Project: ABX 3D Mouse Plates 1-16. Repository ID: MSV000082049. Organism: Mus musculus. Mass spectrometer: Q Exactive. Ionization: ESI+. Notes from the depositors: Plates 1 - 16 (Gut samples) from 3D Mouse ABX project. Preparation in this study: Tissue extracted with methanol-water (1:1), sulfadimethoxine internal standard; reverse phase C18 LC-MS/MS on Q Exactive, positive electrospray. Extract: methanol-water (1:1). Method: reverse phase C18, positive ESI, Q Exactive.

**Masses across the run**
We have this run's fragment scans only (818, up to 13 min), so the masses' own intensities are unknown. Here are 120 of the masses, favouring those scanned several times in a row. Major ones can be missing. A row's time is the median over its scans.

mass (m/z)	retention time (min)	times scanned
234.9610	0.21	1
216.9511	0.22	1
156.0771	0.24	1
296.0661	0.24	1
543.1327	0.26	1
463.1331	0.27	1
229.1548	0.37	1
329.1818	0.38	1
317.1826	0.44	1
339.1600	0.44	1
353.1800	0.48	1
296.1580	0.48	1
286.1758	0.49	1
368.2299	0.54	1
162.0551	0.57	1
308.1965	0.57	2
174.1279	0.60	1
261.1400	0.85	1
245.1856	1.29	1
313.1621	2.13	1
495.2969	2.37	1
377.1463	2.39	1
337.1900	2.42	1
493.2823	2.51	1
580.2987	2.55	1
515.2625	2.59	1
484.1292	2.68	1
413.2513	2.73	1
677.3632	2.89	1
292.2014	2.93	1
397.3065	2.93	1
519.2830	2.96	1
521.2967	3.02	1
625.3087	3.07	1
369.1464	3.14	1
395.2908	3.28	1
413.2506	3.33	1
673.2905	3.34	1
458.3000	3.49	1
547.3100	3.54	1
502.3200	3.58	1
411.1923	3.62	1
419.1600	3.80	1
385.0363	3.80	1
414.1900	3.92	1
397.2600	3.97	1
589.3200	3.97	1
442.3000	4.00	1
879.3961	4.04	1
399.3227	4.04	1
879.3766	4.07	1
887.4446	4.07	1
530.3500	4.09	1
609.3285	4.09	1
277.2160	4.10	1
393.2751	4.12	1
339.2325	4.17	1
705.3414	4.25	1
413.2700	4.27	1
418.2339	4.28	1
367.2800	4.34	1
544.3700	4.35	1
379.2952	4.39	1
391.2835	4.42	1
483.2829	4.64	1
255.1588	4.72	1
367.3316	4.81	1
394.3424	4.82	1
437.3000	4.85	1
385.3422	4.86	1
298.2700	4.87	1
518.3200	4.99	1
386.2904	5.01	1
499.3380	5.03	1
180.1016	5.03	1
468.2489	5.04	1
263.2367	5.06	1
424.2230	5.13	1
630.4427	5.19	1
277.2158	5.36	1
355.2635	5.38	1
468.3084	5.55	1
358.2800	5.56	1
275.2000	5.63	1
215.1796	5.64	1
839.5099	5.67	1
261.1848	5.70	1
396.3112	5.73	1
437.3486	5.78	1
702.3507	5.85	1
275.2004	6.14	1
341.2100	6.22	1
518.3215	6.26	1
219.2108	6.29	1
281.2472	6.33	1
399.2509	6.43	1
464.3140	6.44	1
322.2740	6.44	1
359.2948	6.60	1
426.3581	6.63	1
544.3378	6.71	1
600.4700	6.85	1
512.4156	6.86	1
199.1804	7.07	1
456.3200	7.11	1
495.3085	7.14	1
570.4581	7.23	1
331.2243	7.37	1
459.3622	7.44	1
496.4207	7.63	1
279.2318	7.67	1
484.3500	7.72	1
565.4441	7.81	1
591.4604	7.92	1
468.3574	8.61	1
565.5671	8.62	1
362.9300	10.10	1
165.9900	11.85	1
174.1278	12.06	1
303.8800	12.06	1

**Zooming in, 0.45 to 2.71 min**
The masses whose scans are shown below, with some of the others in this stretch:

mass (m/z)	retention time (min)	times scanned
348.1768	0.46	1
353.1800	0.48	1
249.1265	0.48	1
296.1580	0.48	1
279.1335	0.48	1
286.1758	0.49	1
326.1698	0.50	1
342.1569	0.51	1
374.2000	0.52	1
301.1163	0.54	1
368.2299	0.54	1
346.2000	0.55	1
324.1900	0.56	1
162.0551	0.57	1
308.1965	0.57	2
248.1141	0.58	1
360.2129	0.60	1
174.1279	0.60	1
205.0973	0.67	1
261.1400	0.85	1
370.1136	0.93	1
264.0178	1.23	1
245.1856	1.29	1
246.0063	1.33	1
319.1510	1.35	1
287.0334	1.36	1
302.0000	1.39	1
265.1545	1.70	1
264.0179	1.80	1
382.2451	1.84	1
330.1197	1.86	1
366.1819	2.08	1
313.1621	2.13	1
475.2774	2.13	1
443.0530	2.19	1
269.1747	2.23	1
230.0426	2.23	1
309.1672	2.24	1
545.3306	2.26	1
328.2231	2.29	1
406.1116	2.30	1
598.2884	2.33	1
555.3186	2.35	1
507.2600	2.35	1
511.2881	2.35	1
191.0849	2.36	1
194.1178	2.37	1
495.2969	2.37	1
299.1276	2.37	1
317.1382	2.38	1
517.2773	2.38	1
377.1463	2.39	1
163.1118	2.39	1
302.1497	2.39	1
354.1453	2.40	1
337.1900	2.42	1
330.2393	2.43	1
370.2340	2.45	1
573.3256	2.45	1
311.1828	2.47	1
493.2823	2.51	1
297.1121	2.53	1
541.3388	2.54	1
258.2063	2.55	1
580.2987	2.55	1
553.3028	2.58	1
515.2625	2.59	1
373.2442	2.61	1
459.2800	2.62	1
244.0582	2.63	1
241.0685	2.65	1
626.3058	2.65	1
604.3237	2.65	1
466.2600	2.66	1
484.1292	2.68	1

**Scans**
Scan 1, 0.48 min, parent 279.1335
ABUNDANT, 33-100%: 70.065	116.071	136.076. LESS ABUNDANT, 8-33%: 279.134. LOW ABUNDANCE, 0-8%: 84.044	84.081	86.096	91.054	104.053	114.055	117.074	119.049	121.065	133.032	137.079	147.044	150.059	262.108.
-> Putatively tyrosyl-proline (C14H18N2O4, [M+H]+): NC(Cc1ccc(O)cc1)C(=O)N1CCCC1C(=O)O.
Peak formulas, by exact mass: 279.134: C14H19N2O4+ precursor; 262.108: C14H16NO4+ (NH3 lost); 147.044: C9H7O2+ (C5H12N2O2 lost); 136.076: C8H10NO+ tyrosine immonium; 121.065: C8H9O+ (C6H10N2O3 lost); 119.049: C8H7O+ (C6H12N2O3 lost); 116.071: C5H10NO2+ from *N1CCCC1C(=O)O; 114.055: C5H8NO2+ from *N1CCCC1C(=O)O; 91.054: C7H7+ benzyl/tropylium; 70.065: C4H8N+ pyrrolinium (proline/pyrrolidine immonium)

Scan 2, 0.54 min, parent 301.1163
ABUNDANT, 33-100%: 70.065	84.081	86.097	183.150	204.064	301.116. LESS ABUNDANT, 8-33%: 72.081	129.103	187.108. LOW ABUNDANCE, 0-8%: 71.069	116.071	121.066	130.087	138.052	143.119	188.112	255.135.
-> Elutes with scan 1, and the two masses fit one molecule, C14H18N2O4, as [M+H]+ there and [M+Na]+ here. [M+Na]+ of C14H18N2O4; probably tyrosyl-proline, NC(Cc1ccc(O)cc1)C(=O)N1CCCC1C(=O)O or a near isomer. (p = 0.85). Likely class: Carboxylic acids and derivatives. This ion alone may not settle the call.
Peak formulas, by exact mass: 301.116: C14H18N2NaO4+ precursor; 204.064: C9H11NNaO3+ (C5H7NO lost); 187.108: C8H15N2O3+ (C6H3NaO lost); 138.052: C5H9NNaO2+ (C9H9NO2 lost); 130.087: C6H12NO2+ (C8H6NNaO2 lost); 129.103: C6H13N2O+ (C8H5NaO3 lost); 116.071: C5H10NO2+ (C9H8NNaO2 lost); 86.097: C5H12N+; 84.081: C5H10N+; 72.081: C4H10N+; 70.065: C4H8N+

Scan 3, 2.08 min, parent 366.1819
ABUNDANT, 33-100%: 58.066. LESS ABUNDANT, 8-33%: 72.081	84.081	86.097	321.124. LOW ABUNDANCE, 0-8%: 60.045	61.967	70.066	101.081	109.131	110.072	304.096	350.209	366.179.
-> Losses from the precursor: C2H7N to 321.124. Fragments with one fitting formula: 86.097 C5H12N+, 84.081 C5H10N+, 72.081 C4H10N+, 58.066 C3H8N+. Tentative formulas, best first: C21H24N3O3+ 0.42. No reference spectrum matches.

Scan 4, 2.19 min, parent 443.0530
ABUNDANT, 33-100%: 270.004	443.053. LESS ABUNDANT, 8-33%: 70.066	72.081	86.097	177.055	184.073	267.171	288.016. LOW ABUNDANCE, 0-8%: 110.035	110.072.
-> Fragments with one fitting formula: 110.035 C4H4N3O+, 86.097 C5H12N+, 72.081 C4H10N+, 70.066 C4H8N+. Formula: undetermined. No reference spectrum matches.

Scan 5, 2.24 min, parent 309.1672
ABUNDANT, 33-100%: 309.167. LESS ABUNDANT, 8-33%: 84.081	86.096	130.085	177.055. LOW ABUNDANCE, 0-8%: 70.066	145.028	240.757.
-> Fragments with one fitting formula: 86.096 C5H12N+, 84.081 C5H10N+, 70.066 C4H8N+. Formula: undetermined. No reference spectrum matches.

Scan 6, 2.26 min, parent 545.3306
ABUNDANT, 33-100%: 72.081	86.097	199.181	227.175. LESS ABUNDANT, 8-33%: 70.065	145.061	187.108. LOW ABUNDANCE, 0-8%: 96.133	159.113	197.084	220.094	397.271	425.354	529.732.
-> Best ion formula, uncertain: C24H45N6O8+. (p = 0.69).
Peak formulas, by exact mass: 227.175: C12H23N2O2+; 220.094: C7H14N3O5+; 199.181: C11H23N2O+; 187.108: C8H15N2O3+; 159.113: C7H15N2O2+; 145.061: C5H9N2O3+; 86.097: C5H12N+; 72.081: C4H10N+; 70.065: C4H8N+

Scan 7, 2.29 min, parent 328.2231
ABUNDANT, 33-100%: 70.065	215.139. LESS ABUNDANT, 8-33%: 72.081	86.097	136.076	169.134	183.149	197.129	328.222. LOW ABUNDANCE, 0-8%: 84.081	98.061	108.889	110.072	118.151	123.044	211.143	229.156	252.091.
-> Likely formula C16H29N3O4 ([M+H]+, ion C16H30N3O4+). (p = 0.98).
Peak formulas, by exact mass: 328.222: C16H30N3O4+ precursor; 215.139: C10H19N2O3+ (C6H11NO lost); 211.143: C11H19N2O2+ (C5H11NO2 lost); 197.129: C10H17N2O2+ (C6H13NO2 lost); 183.149: C10H19N2O+ (C6H11NO3 lost); 169.134: C9H17N2O+ (C7H13NO3 lost); 136.076: C8H10NO+ (C8H20N2O3 lost); 86.097: C5H12N+; 72.081: C4H10N+; 70.065: C4H8N+
Ranked candidates for C16H29N3O4 [M+H]+: Ile-Pro-Val, CCC(C)C(N)C(=O)N1CCCC1C(=O)NC(C(=O)O)C(C)C (0.28); Leu-Pro-Val, CC(C)CC(N)C(=O)N1CCCC1C(=O)NC(C(=O)O)C(C)C (0.10); CCC(C)C(NC(=O)C1CCCN1C(=O)C(N)C(C)C)C(=O)O (0.03); none of these (0.59)

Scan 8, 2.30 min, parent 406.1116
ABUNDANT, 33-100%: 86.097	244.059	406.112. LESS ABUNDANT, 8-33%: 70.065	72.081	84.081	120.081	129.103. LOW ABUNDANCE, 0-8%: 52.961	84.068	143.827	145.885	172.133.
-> Losses from the precursor: C6H10O5 to 244.059. Fragments with one fitting formula: 129.103 C6H13N2O+, 120.081 C8H10N+, 86.097 C5H12N+, 84.081 C5H10N+, 72.081 C4H10N+, 70.065 C4H8N+. Tentative formulas, best first: C13H21N5O8P+ 0.11. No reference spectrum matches.

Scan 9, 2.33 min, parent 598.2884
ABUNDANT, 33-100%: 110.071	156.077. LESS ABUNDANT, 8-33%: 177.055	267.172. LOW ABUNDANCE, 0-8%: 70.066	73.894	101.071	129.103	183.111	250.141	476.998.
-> Fragments with one fitting formula: 156.077 C6H10N3O2+, 129.103 C6H13N2O+, 110.071 C5H8N3+, 70.066 C4H8N+. Formula: undetermined. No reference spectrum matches.

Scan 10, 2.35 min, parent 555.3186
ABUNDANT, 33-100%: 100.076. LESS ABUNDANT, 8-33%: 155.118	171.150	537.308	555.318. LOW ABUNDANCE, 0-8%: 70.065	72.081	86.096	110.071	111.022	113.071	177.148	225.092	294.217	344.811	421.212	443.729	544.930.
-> Losses from the precursor: H2O to 537.308. Fragments with one fitting formula: 171.150 C9H19N2O+, 155.118 C8H15N2O+, 100.076 C5H10NO+. Tentative formulas, best first: C30H43N4O6+ 0.21; C33H44N2NaO4+ 0.18. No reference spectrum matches.

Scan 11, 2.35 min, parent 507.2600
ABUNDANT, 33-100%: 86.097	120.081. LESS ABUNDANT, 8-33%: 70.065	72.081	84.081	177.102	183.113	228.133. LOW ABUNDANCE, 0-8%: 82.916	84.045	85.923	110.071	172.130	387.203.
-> Fragments with one fitting formula: 120.081 C8H10N+, 110.071 C5H8N3+, 86.097 C5H12N+, 84.081 C5H10N+, 84.045 C4H6NO+, 72.081 C4H10N+, 70.065 C4H8N+. Formula: undetermined. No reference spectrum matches.

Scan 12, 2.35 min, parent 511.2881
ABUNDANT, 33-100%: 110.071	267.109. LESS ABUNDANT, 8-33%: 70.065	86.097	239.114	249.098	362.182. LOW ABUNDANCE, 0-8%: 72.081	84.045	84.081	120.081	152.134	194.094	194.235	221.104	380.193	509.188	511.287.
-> Best ion formula, uncertain: C23H39N6O7+. The call may need more than this one scan. (p = 0.52).
Peak formulas, by exact mass: 511.287: C23H39N6O7+ precursor; 380.193: C17H26N5O5+ (C6H13NO2 lost); 362.182: C17H24N5O4+ (C6H15NO3 lost); 267.109: C11H15N4O4+; 239.114: C10H15N4O3+; 221.104: C10H13N4O2+; 194.094: C9H12N3O2+; 120.081: C8H10N+; 110.071: C5H8N3+; 86.097: C5H12N+; 84.081: C5H10N+; 84.045: C4H6NO+; 72.081: C4H10N+; 70.065: C4H8N+

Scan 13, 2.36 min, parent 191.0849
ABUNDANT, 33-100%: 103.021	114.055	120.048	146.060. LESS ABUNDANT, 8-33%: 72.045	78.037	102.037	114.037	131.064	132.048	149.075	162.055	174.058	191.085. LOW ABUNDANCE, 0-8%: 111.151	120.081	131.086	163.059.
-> Likely formula C7H14N2O2S ([M+H]+, ion C7H15N2O2S+). (p = 0.82). Likely class: Carboxylic acids and derivatives.
Peak formulas, by exact mass: 191.085: C7H15N2O2S+ precursor; 174.058: C7H12NO2S+ (NH3 lost); 149.075: C5H13N2OS+ (C2H2O lost); 132.048: C5H10NOS+ (C2H5NO lost); 131.064: C5H11N2S+ (C2H4O2 lost); 120.048: C4H10NOS+ (C3H5NO lost); 114.055: C5H8NO2+ (C2H7NS lost); 114.037: C5H8NS+ (C2H7NO2 lost); 103.021: C4H7OS+ (C3H8N2O lost); 102.037: C4H8NS+ (C3H7NO2 lost); 78.037: C2H8NS+ (C5H7NO2 lost); 72.045: C3H6NO+ (C4H9NOS lost)
Ranked candidates for C7H14N2O2S [M+H]+: S-[2-(3-aminopropanoylamino)ethyl] ethanethioate, CC(=O)SCCNC(=O)CCN (0.24); 3-acetamido-N-(2-sulfanylethyl)propanamide, CC(=O)NCCC(=O)NCCS (0.05); CC(=O)NCCC(=O)SCCN (in silico) (0.04); none of these (0.67)

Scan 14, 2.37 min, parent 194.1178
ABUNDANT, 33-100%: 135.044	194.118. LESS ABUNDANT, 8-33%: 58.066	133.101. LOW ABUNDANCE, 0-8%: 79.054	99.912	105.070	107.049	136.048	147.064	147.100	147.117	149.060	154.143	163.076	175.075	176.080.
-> Tentatively (4-carboxyphenyl)methyl-trimethylazanium, C[N+](C)(C)Cc1ccc(C(=O)O)cc1 (C11H16NO2, [M]+). (p = 0.56).
Peak formulas, by exact mass: 194.118: C11H16NO2+ precursor; 163.076: C10H11O2+ (CH5N lost); 135.044: C8H7O2+ (C3H9N lost); 133.101: C10H13+ (CH3NO2 lost); 107.049: C7H7O+ (C4H9NO lost); 58.066: C3H8N+ (C8H8O2 lost)
Ranked candidates for C11H16NO2 [M]+: (4-carboxyphenyl)methyl-trimethylazanium, C[N+](C)(C)Cc1ccc(C(=O)O)cc1 (0.56); (3-carboxyphenyl)methyl-trimethylazanium, C[N+](C)(C)Cc1cccc(C(=O)O)c1 (0.06); none of these (0.38)

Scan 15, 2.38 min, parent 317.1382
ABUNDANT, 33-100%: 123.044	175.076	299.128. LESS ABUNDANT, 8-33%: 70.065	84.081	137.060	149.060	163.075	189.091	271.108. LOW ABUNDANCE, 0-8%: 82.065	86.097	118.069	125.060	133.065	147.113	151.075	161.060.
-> Losses from the precursor: H2O to 299.128. Fragments with one fitting formula: 123.044 C7H7O2+, 84.081 C5H10N+, 70.065 C4H8N+. Formula: undetermined. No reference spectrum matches.

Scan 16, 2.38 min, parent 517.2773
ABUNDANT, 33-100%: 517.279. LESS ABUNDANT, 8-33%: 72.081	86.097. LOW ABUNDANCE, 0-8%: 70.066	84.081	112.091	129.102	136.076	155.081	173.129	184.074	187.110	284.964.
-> Best ion formula, uncertain: C28H38N4NaO4+. This ion alone may not settle the call. (p = 0.72).
Peak formulas, by exact mass: 517.279: C28H38N4NaO4+ precursor; 187.110: C11H16NaO+; 173.129: C8H17N2O2+; 136.076: C8H10NO+; 129.102: C6H13N2O+; 86.097: C5H12N+; 84.081: C5H10N+; 72.081: C4H10N+; 70.066: C4H8N+

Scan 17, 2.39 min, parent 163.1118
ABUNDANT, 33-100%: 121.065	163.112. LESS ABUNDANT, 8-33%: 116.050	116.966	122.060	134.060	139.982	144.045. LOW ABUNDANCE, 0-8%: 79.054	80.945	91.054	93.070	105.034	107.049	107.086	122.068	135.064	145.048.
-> Likely formula C11H14O ([M+H]+, ion C11H15O+). (p = 0.85).
Peak formulas, by exact mass: 163.112: C11H15O+ precursor; 121.065: C8H9O+ (C3H6 lost); 105.034: C7H5O+ (C4H10 lost)
Ranked candidates for C11H14O [M+H]+: 4'-Isopropylacetophenone, CC(=O)c1ccc(C(C)C)cc1 (0.44); none of these (0.56)

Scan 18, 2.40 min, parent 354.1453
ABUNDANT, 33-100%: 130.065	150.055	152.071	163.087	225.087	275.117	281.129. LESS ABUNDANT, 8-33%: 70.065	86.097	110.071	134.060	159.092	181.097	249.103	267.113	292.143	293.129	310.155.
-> Likely formula C19H19N3O4 ([M+H]+, ion C19H20N3O4+). (p = 0.87).
Peak formulas, by exact mass: 310.155: C18H20N3O2+ (CO2 lost); 293.129: C18H17N2O2+ (CH3NO2 lost); 281.129: C17H17N2O2+ (C2H3NO2 lost); 275.117: C18H15N2O+ (CH5NO3 lost); 267.113: C16H15N2O2+ (C3H5NO2 lost); 249.103: C16H13N2O+ (C3H7NO3 lost); 225.087: C10H13N2O4+ (C9H7N lost); 181.097: C9H13N2O2+ (C10H7NO2 lost); 163.087: C9H11N2O+ (C10H9NO3 lost); 159.092: C10H11N2+ (C9H9NO4 lost); 152.071: C8H10NO2+; 150.055: C8H8NO2+; 134.060: C8H8NO+; 130.065: C9H8N+; 110.071: C5H8N3+; 86.097: C5H12N+; 70.065: C4H8N+
Ranked candidates for C19H19N3O4 [M+H]+: Cc1ncc(CO)c(C2NC(C(=O)O)Cc3c2[nH]c2ccccc32)c1O (0.46); Cc1ncc(CO)c(C=NC(Cc2c[nH]c3ccccc23)C(=O)O)c1O (0.09); O=C(O)C1=CC(=CC=NC(Cc2c[nH]c3ccccc23)C(=O)O)CCN1 (0.03); none of these (0.42)

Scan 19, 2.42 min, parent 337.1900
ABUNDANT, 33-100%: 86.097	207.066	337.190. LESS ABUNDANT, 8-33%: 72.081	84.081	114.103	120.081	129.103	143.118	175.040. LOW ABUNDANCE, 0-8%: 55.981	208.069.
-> Best ion formula, uncertain: C13H29N4O4S+. This ion alone may not settle the call. (p = 0.55).
Peak formulas, by exact mass: 337.190: C13H29N4O4S+ precursor; 175.040: C10H7O3+; 143.118: C7H15N2O+ (C6H14N2O3S lost); 129.103: C6H13N2O+; 120.081: C8H10N+; 114.103: C5H12N3+; 86.097: C5H12N+; 84.081: C5H10N+; 72.081: C4H10N+

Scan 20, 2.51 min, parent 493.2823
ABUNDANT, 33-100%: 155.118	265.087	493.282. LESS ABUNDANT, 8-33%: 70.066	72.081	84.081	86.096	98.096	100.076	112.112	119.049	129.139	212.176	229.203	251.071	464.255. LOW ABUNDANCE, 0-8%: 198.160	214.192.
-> [M+H]+ of C28H36N4O4; a weak lead is O=C1C2c3cc(ccc3OC2c2ccc(O)cc2)C2CC(O)=NCCCN1CCCCNCCCN2 or something close to it. (p = 0.51).
Peak formulas, by exact mass: 493.282: C28H37N4O4+ precursor; 464.255: C27H34N3O4+ (CH3N lost); 265.087: C17H13O3+; 251.071: C16H11O3+; 229.203: C11H25N4O+; 214.192: C11H24N3O+; 212.176: C11H22N3O+; 198.160: C10H20N3O+; 155.118: C8H15N2O+; 129.139: C7H17N2+; 119.049: C8H7O+; 112.112: C7H14N+; 100.076: C5H10NO+; 98.096: C6H12N+; 86.096: C5H12N+; 84.081: C5H10N+; 72.081: C4H10N+; 70.066: C4H8N+
Ranked candidates for C28H36N4O4 [M+H]+: O=C1C2c3cc(ccc3OC2c2ccc(O)cc2)C2CC(O)=NCCCN1CCCCNCCCN2 (0.37); O=C1CC2NCCCNCCCCN(CCCN1)C(=O)C=Cc1ccc(O)c(c1)Oc1ccc2cc1 (0.06); O=C1CC2NCCCCNCCCN(CCCN1)C(=O)C1c3cc2ccc3OC1c1ccc(O)cc1 (0.04); O=C1CC2NCCCNCCCCN(CCCN1)C(=O)C1c3c(cccc32)OC1c1ccc(O)cc1 (0.04); none of these (0.49)

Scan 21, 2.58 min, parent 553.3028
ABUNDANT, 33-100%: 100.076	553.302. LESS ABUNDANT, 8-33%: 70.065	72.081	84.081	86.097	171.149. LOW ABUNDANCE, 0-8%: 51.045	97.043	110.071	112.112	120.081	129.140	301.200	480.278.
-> Fragments with one fitting formula: 120.081 C8H10N+, 112.112 C7H14N+, 110.071 C5H8N3+, 100.076 C5H10NO+, 86.097 C5H12N+, 84.081 C5H10N+, 72.081 C4H10N+, 70.065 C4H8N+. Formula: undetermined. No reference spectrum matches.

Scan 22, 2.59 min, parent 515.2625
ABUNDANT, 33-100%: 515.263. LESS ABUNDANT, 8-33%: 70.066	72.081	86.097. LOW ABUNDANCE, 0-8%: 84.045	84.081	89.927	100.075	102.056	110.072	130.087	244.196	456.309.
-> Appears at about the same time as scan 20, and the two masses fit one molecule, C28H36N4O4, as [M+H]+ there and [M+Na]+ here. [M+Na]+ of C28H36N4O4; a weak lead is O=C1C2c3cc(ccc3OC2c2ccc(O)cc2)C2CC(O)=NCCCN1CCCCNCCCN2 or something close to it. This ion alone may not settle the call. (p = 0.51).
Peak formulas, by exact mass: 515.263: C28H36N4NaO4+ precursor; 130.087: C6H12NO2+; 110.072: C5H8N3+; 102.056: C4H8NO2+; 100.075: C5H10NO+; 86.097: C5H12N+; 84.081: C5H10N+; 84.045: C4H6NO+; 72.081: C4H10N+; 70.066: C4H8N+

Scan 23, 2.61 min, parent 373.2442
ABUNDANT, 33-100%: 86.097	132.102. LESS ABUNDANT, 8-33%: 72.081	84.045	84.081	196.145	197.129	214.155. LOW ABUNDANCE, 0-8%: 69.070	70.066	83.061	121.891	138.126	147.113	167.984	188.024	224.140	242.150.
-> Likely formula C17H32N4O5 ([M+H]+, ion C17H33N4O5+). (p = 0.96).
Peak formulas, by exact mass: 242.150: C11H20N3O3+ (C6H13NO2 lost); 224.140: C11H18N3O2+ (C6H15NO3 lost); 214.155: C10H20N3O2+ (C7H13NO3 lost); 197.129: C10H17N2O2+ (C7H16N2O3 lost); 196.145: C10H18N3O+ (C7H15NO4 lost); 147.113: C6H15N2O2+; 132.102: C6H14NO2+; 86.097: C5H12N+; 84.081: C5H10N+; 84.045: C4H6NO+; 83.061: C4H7N2+; 72.081: C4H10N+; 70.066: C4H8N+; 69.070: C5H9+
Ranked candidates for C17H32N4O5 [M+H]+: Gln-Ile-Leu, CCC(C)C(NC(=O)C(N)CCC(N)=O)C(=O)NC(CC(C)C)C(=O)O (0.08); Gln-Leu-Ile, CCC(C)C(NC(=O)C(CC(C)C)NC(=O)C(N)CCC(N)=O)C(=O)O (0.05); Gln-Leu-Leu, CC(C)CC(NC(=O)C(CC(C)C)NC(=O)C(N)CCC(N)=O)C(=O)O (0.05); none of these (0.82)

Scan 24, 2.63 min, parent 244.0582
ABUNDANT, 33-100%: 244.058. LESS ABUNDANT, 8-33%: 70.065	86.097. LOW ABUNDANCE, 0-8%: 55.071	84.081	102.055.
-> Best ion formula, uncertain: C11H11NNaO4+. This ion alone may not settle the call.

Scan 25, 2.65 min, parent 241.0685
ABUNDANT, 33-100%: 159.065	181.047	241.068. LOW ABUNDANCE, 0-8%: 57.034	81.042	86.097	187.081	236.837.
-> [M+Na]+ of C9H14O6, probably triacetin, CC(=O)OCC(COC(C)=O)OC(C)=O. (p = 0.78). Likely class: Glycerolipids.
Peak formulas, by exact mass: 241.068: C9H14NaO6+ precursor; 181.047: C7H10NaO4+ (C2H4O2 lost); 159.065: C7H11O4+ (C2H3NaO2 lost); 57.034: C3H5O+ (C6H9NaO5 lost)
Ranked candidates for C9H14O6 [M+Na]+: triacetin, CC(=O)OCC(COC(C)=O)OC(C)=O (0.78); none of these (0.22)

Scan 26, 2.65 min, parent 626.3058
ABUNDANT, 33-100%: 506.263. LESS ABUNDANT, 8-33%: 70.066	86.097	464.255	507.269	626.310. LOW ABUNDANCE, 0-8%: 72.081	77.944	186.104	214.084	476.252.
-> Losses from the precursor: C6H10O5 to 464.255. Fragments with one fitting formula: 86.097 C5H12N+, 72.081 C4H10N+, 70.066 C4H8N+. Formula: undetermined. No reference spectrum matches.

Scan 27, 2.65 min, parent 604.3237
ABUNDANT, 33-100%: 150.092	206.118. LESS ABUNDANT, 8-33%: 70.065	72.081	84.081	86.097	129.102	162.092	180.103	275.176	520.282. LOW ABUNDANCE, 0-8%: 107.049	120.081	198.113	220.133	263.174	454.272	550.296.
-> Best ion formula, uncertain: C31H46N3O9+. (p = 0.59).
Peak formulas, by exact mass: 520.282: C30H38N3O5+; 454.272: C26H36N3O4+ (C5H10O5 lost); 275.176: C16H23N2O2+; 220.133: C13H18NO2+; 206.118: C12H16NO2+; 198.113: C10H16NO3+; 180.103: C10H14NO2+; 162.092: C10H12NO+; 150.092: C9H12NO+; 129.102: C6H13N2O+; 120.081: C8H10N+; 107.049: C7H7O+; 86.097: C5H12N+; 84.081: C5H10N+; 72.081: C4H10N+; 70.065: C4H8N+
Ranked candidates for C31H45N3O9 [M+H]+: O=C(CCc1ccc(O)cc1)NCCCN(CCCCNCC(=O)C(O)C(O)C(O)CO)C(=O)CCc1ccc(O)cc1 (in silico) (0.14); none of these (0.86)

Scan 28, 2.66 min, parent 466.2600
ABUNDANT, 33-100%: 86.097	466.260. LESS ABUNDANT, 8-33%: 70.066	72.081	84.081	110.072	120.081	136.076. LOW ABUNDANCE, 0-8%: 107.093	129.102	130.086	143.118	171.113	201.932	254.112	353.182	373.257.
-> Fragments with one fitting formula: 171.113 C8H15N2O2+, 143.118 C7H15N2O+, 136.076 C8H10NO+, 120.081 C8H10N+, 110.072 C5H8N3+, 86.097 C5H12N+, 84.081 C5H10N+, 72.081 C4H10N+, 70.066 C4H8N+. Formula: undetermined. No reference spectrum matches.

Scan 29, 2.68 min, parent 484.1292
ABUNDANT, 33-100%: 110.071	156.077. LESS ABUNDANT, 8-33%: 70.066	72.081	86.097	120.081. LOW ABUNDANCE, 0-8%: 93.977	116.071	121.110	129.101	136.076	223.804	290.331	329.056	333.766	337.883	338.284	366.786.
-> Fragments with one fitting formula: 156.077 C6H10N3O2+, 120.081 C8H10N+, 116.071 C5H10NO2+, 110.071 C5H8N3+, 86.097 C5H12N+, 72.081 C4H10N+, 70.066 C4H8N+. Formula: undetermined. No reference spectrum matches.

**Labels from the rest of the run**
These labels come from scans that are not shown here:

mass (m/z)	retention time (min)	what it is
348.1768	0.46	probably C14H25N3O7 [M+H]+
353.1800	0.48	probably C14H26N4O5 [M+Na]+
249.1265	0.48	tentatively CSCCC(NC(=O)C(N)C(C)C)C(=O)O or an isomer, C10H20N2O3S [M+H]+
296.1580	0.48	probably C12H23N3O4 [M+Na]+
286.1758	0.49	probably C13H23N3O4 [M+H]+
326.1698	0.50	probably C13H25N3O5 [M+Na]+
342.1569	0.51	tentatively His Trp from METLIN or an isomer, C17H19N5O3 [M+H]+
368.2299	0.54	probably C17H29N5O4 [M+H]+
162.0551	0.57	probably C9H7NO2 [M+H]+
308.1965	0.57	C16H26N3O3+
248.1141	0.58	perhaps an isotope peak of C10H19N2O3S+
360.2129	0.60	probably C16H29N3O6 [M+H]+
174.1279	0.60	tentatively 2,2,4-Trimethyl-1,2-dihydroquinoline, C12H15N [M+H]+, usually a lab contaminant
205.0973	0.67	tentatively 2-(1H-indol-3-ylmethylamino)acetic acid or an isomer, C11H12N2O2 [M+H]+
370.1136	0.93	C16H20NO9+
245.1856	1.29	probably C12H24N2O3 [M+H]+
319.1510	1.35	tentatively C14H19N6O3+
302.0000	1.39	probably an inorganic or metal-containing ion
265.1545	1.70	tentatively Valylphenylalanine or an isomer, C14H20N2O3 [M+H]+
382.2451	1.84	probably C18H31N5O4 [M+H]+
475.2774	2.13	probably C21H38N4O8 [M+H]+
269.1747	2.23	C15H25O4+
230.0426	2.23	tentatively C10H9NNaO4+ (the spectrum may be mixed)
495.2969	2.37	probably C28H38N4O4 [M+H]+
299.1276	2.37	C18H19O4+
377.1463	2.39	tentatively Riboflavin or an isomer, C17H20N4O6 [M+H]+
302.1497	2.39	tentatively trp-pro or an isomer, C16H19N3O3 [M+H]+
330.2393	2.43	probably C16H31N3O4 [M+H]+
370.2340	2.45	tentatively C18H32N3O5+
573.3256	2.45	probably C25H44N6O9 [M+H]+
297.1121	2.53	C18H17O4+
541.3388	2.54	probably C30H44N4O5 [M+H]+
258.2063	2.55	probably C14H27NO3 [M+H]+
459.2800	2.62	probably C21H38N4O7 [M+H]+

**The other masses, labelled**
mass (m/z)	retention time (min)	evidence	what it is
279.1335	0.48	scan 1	putatively tyrosyl-proline, C14H18N2O4 [M+H]+
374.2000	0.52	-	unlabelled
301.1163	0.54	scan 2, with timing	probably [M+Na]+ of the molecule that gives 279.1335 (putatively tyrosyl-proline)
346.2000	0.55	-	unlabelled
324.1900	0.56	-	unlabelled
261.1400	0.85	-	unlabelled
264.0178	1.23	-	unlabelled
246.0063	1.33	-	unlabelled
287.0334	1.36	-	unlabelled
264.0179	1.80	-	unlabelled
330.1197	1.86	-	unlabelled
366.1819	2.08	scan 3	unlabelled
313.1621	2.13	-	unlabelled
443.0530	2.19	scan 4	unlabelled
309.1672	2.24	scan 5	unlabelled
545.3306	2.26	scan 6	tentatively C24H45N6O8+
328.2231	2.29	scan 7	probably C16H29N3O4 [M+H]+
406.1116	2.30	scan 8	unlabelled
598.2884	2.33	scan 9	unlabelled
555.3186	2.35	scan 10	unlabelled
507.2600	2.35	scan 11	unlabelled
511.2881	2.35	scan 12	tentatively C23H39N6O7+
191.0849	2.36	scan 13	probably C7H14N2O2S [M+H]+
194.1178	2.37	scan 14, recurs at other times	tentatively (4-carboxyphenyl)methyl-trimethylazanium, C11H16NO2 [M]+, usually a lab contaminant (perhaps background, or a peak's tail)
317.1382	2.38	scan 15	unlabelled
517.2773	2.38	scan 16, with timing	probably [M+Na]+ of the molecule that gives 495.2969 (C28H38N4O4)
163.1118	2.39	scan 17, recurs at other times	probably C11H14O [M+H]+ (perhaps background, or a peak's tail)
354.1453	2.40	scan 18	probably C19H19N3O4 [M+H]+
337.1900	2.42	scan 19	tentatively C13H29N4O4S+
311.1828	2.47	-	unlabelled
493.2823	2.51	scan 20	tentatively O=C1C2c3cc(ccc3OC2c2ccc(O)cc2)C2CC(O)=NCCCN1CCCCNCCCN2 or an isomer, C28H36N4O4 [M+H]+
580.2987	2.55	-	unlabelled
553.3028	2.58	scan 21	unlabelled
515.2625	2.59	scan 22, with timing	probably [M+Na]+ of the molecule that gives 493.2823 (C28H36N4O4)
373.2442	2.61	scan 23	probably C17H32N4O5 [M+H]+
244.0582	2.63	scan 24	tentatively C11H11NNaO4+
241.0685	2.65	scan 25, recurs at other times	likely triacetin, C9H14O6 [M+Na]+ (perhaps background, or a peak's tail)
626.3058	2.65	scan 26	unlabelled
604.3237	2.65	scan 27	tentatively C31H46N3O9+
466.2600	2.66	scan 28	unlabelled
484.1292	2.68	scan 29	unlabelled

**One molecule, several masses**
- At 0.48 min, 2 masses probably come from one molecule, putatively tyrosyl-proline (C14H18N2O4): 279.1335 [M+H]+ and 301.1163 [M+Na]+.
- At 2.37 min, 2 masses probably come from one molecule, C28H38N4O4: 495.2969 [M+H]+ and 517.2773 [M+Na]+.
- At 2.51 min, 2 masses probably come from one molecule, tentatively O=C1C2c3cc(ccc3OC2c2ccc(O)cc2)C2CC(O)=NCCCN1CCCCNCCCN2 or an isomer (C28H36N4O4): 493.2823 [M+H]+ and 515.2625 [M+Na]+.